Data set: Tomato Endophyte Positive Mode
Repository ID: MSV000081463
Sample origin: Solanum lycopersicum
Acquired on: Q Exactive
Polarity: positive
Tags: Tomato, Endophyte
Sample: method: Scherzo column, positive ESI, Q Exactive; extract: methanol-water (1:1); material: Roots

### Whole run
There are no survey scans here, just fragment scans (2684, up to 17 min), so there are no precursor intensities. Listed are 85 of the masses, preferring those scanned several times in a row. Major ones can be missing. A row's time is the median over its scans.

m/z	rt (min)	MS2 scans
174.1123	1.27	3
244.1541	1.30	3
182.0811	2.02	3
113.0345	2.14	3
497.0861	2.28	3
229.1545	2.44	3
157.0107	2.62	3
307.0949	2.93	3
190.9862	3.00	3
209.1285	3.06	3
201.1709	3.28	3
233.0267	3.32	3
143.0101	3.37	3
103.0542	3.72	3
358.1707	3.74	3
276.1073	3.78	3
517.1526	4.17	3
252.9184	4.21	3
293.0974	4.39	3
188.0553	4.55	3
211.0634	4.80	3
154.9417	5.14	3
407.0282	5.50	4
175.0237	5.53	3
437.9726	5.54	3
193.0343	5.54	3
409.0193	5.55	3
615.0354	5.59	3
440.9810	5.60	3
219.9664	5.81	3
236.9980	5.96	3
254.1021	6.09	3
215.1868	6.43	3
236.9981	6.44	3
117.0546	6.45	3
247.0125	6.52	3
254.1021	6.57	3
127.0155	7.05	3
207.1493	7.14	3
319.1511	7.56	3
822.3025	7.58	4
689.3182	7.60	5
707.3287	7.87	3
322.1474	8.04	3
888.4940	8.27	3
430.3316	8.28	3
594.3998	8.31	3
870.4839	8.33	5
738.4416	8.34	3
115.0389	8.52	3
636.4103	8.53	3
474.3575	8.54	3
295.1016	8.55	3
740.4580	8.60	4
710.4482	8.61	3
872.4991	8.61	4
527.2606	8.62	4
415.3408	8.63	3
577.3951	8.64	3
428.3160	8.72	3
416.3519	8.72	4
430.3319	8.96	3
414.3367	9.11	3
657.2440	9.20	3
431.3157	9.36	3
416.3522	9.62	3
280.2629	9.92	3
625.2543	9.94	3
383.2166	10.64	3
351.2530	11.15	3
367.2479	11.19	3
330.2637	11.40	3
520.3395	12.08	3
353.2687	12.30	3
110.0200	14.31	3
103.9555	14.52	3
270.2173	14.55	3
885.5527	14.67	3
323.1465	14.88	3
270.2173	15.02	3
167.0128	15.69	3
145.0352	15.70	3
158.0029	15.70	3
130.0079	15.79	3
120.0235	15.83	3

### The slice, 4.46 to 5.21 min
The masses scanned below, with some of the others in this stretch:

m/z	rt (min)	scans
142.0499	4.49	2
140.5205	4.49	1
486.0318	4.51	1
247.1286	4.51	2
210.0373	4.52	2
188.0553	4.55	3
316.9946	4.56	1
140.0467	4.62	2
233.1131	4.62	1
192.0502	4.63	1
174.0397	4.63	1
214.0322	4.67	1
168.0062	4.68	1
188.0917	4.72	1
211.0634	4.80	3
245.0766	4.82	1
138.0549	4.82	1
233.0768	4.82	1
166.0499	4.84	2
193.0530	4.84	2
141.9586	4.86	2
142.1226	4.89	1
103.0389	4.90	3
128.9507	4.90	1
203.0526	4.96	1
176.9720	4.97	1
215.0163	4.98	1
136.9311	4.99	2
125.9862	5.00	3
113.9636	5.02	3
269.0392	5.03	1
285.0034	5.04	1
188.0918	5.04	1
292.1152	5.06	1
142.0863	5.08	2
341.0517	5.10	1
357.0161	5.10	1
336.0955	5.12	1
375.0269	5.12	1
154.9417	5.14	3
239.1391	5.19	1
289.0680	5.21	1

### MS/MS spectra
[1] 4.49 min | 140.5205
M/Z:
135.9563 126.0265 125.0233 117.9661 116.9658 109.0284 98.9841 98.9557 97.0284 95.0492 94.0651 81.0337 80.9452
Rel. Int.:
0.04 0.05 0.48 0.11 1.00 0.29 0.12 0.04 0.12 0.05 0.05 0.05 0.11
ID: No formula scored well. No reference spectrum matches.

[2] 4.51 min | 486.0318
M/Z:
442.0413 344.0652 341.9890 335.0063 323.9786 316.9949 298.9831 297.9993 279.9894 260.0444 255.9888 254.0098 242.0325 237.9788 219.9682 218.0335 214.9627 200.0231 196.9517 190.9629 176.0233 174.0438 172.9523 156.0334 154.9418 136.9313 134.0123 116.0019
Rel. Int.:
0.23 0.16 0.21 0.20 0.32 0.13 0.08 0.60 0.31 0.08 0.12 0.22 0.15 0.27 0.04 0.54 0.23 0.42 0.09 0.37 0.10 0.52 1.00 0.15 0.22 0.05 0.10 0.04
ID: Mass differences fit CO2 to 442.0413, C6H10O5 to 323.9786. No formula scored well. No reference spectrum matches.

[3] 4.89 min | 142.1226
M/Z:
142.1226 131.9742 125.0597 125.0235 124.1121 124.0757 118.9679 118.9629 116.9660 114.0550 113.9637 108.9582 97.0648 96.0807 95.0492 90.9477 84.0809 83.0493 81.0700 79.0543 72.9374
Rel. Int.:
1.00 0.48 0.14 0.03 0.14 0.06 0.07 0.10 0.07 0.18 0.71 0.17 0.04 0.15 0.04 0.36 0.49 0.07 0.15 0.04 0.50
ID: Likely formula C8H15NO ([M+H]+, ion C8H16NO+).

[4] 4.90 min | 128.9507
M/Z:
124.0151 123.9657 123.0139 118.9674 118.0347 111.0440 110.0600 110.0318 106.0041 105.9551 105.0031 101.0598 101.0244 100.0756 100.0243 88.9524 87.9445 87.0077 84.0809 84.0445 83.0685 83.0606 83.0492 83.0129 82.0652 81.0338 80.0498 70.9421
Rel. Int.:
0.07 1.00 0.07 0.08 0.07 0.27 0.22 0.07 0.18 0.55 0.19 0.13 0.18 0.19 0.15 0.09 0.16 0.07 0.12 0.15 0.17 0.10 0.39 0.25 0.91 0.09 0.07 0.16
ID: No formula scored well. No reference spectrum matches.

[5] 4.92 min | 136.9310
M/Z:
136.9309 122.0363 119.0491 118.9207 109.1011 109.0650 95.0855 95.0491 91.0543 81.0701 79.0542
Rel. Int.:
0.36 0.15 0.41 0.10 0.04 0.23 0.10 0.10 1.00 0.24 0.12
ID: Mass differences fit H2O to 118.9207. No formula scored well. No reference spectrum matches.

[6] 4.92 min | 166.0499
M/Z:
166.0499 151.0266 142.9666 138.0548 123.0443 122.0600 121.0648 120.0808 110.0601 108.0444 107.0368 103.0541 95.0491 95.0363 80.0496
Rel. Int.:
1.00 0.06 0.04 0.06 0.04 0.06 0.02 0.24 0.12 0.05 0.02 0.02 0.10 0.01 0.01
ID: Likely formula C8H7NO3 ([M+H]+, ion C8H8NO3+).
Fragment ions: 80.0496 C5H6N+ (C3H2O3 lost); 95.0491 C6H7O+ (C2HNO2 lost); 108.0444 C6H6NO+ (C2H2O2 lost); 110.0601 C6H8NO+ (C2O2 lost); 122.0600 C7H8NO+ (CO2 lost); 123.0443 C7H7O2+ (HNCO lost); 138.0548 C7H8NO2+ (CO lost); 151.0266 C7H5NO3+•; 166.0499 C8H8NO3+ precursor
Candidates for C8H7NO3 [M+H]+, with the chance of each: 0.46 Coixol, COc1ccc2nc(O)oc2c1; 0.11 5-methoxy-3H-1,3-benzoxazol-2-one, COc1ccc2oc(=O)[nH]c2c1; 0.43 something else

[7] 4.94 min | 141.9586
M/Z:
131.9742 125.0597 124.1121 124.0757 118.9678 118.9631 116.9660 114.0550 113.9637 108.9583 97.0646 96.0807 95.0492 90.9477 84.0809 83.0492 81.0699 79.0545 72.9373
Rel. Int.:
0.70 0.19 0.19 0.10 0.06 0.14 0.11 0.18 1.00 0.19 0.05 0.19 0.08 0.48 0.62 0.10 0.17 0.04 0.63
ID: Reads as inorganic or metal-containing ion.

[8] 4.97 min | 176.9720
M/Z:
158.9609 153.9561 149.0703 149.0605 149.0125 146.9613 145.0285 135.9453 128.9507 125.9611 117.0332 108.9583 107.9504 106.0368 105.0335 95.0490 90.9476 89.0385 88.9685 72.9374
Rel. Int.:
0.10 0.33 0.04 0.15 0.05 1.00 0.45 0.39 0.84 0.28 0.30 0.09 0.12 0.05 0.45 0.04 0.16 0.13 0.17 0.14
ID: Reads as iron adduct ion (FeC4H6N2ONa+).

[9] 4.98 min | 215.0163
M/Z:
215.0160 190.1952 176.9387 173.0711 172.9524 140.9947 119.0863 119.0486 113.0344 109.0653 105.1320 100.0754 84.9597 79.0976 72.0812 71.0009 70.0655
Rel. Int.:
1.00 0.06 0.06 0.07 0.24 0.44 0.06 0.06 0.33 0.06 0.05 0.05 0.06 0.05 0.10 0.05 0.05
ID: Reads as inorganic or metal-containing ion. A better scan would help confirm this.

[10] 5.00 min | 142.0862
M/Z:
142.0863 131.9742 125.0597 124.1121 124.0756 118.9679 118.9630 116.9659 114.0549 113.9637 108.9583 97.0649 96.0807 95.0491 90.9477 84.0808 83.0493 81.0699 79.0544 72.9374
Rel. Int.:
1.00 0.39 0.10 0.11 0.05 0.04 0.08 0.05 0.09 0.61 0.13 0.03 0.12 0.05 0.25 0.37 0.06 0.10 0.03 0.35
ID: Ion formula probably C7H12NO2+.

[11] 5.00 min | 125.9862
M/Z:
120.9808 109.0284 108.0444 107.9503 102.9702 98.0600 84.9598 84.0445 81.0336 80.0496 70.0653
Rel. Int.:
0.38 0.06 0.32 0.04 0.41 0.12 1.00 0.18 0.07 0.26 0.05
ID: Reads as calcium adduct ion (CaC3H4NO2+).

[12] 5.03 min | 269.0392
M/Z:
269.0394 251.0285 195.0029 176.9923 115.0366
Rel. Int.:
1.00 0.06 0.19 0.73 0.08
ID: Tentatively glycero-3-phospho-(1'-glycerol), O=P(O)(OCC(O)CO)OCC(O)CO (C6H15O8P, [M+Na]+).
Fragment ions: 115.0366 C3H8NaO3+; 176.9923 C3H7NaO5P+ (C3H8O3 lost); 195.0029 C3H9NaO6P+ (C3H6O2 lost); 251.0285 C6H13NaO7P+ (H2O lost); 269.0394 C6H15NaO8P+ precursor
Candidates for C6H15O8P [M+Na]+, with the chance of each: 0.51 glycero-3-phospho-(1'-glycerol), O=P(O)(OCC(O)CO)OCC(O)CO; 0.07 bis(1,3-dihydroxypropan-2-yl) hydrogen phosphate, O=P(O)(OC(CO)CO)OC(CO)CO; 0.04 O=P(O)(OCC(O)CO)OC(CO)CO; 0.38 something else

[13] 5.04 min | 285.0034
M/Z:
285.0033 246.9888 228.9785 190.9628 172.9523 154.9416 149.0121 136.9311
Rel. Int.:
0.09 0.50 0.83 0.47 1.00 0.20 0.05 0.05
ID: Reads as inorganic or metal-containing ion.

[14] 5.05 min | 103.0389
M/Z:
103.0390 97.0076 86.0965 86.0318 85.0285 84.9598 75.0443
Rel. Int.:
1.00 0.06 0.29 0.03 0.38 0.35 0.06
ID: Mass differences fit H2O to 85.0285, CO to 75.0443. By mass alone: 85.0285 C4H5O2+, 75.0443 C3H7O2+. No formula scored well. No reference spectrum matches.

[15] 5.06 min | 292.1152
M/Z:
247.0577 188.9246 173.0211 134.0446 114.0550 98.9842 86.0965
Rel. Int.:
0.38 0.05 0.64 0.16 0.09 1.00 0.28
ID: Mass differences fit C2H7N to 247.0577. Ranked ion formulas (unconfirmed): C8H23NO8P+ 0.63; C13H19NNaO5+ 0.14. Assuming C8H23NO8P+: assigned product ions: 247.0577 C6H16O8P+, 173.0211 C3H10O6P+, 134.0446 C4H8NO4+, 114.0550 C5H8NO2+, 98.9842 H4O4P+, 86.0965 C5H12N+. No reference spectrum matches.

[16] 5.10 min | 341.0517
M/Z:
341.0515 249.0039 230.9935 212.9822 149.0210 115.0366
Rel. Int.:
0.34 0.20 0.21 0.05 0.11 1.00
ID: [M+Na]+ of C9H18O10S; probably O=S(=O)(O)CC1OC(OCC(O)CO)C(O)C(O)C1O or a near isomer.
Fragment ions: 115.0366 C3H8NaO3+; 249.0039 C6H10NaO7S+ (C3H8O3 lost); 341.0515 C9H18NaO10S+ precursor

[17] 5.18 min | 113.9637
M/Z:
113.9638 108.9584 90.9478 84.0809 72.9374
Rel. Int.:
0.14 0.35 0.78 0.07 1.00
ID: Reads as iron adduct ion (FeC2H4NO+).

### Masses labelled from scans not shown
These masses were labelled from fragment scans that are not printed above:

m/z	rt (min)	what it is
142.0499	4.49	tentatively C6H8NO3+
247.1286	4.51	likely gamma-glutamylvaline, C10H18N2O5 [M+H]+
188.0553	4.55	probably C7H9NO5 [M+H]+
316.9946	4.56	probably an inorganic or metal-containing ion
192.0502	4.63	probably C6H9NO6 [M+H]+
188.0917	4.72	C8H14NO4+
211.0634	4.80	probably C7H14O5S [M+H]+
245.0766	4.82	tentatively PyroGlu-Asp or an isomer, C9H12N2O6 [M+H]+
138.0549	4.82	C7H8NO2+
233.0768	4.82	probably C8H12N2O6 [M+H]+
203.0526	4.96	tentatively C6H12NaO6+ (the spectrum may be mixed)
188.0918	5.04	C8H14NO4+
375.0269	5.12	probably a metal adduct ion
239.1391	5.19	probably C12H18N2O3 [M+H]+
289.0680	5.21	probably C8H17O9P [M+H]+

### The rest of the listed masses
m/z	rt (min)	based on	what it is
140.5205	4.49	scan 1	unassigned
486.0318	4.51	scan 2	unassigned
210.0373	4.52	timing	probably [M+Na]+ of the molecule that gives 188.0553 (C7H9NO5)
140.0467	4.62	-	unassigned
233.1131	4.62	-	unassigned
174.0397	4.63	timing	probably [M+H-H2O]+ of the molecule that gives 192.0502 (C6H9NO6)
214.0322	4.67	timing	probably [M+Na]+ of the molecule that gives 192.0502 (C6H9NO6)
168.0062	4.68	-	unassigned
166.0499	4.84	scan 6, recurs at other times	probably C8H7NO3 [M+H]+ (perhaps background, or a peak's tail)
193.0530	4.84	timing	probably [M+H-H2O]+ of the molecule that gives 211.0634 (C7H14O5S)
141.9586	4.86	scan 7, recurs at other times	probably an inorganic or metal-containing ion (perhaps background, or a peak's tail)
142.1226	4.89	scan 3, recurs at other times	probably C8H15NO [M+H]+ (perhaps background, or a peak's tail)
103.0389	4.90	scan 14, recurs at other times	unassigned (perhaps background, or a peak's tail)
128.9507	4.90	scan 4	unassigned
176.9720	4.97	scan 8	probably an iron adduct ion
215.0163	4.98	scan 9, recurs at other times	probably an inorganic or metal-containing ion (perhaps background, or a peak's tail)
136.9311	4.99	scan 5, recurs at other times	unassigned (perhaps background, or a peak's tail)
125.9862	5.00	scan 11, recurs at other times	probably a calcium adduct ion (perhaps background, or a peak's tail)
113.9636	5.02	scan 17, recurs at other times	probably an iron adduct ion (perhaps background, or a peak's tail)
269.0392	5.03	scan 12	tentatively glycero-3-phospho-(1'-glycerol), C6H15O8P [M+Na]+
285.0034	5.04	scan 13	probably an inorganic or metal-containing ion
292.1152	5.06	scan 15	unassigned
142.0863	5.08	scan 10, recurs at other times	tentatively C7H12NO2+ (perhaps background, or a peak's tail)
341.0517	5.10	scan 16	likely O=S(=O)(O)CC1OC(OCC(O)CO)C(O)C(O)C1O or an isomer, C9H18O10S [M+Na]+
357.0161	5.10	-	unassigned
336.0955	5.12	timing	probably [M+NH4]+ of the molecule that gives 341.0517 (likely O=S(=O)(O)CC1OC(OCC(O)CO)C(O)C(O)C1O or an isomer)
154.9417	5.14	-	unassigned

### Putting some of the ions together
- At 4.55 min, 2 masses probably come from one molecule, C7H9NO5: 188.0553 [M+H]+ and 210.0373 [M+Na]+.
- At 4.63 min, 3 masses probably come from one molecule, C6H9NO6: 192.0502 [M+H]+, 214.0322 [M+Na]+ and 174.0397 [M+H-H2O]+.
- At 4.80 min, 2 masses probably come from one molecule, C7H14O5S: 211.0634 [M+H]+ and 193.0530 [M+H-H2O]+.
- At 5.10 min, 2 masses probably come from one molecule, likely O=S(=O)(O)CC1OC(OCC(O)CO)C(O)C(O)C1O or an isomer (C9H18O10S): 341.0517 [M+Na]+ and 336.0955 [M+NH4]+.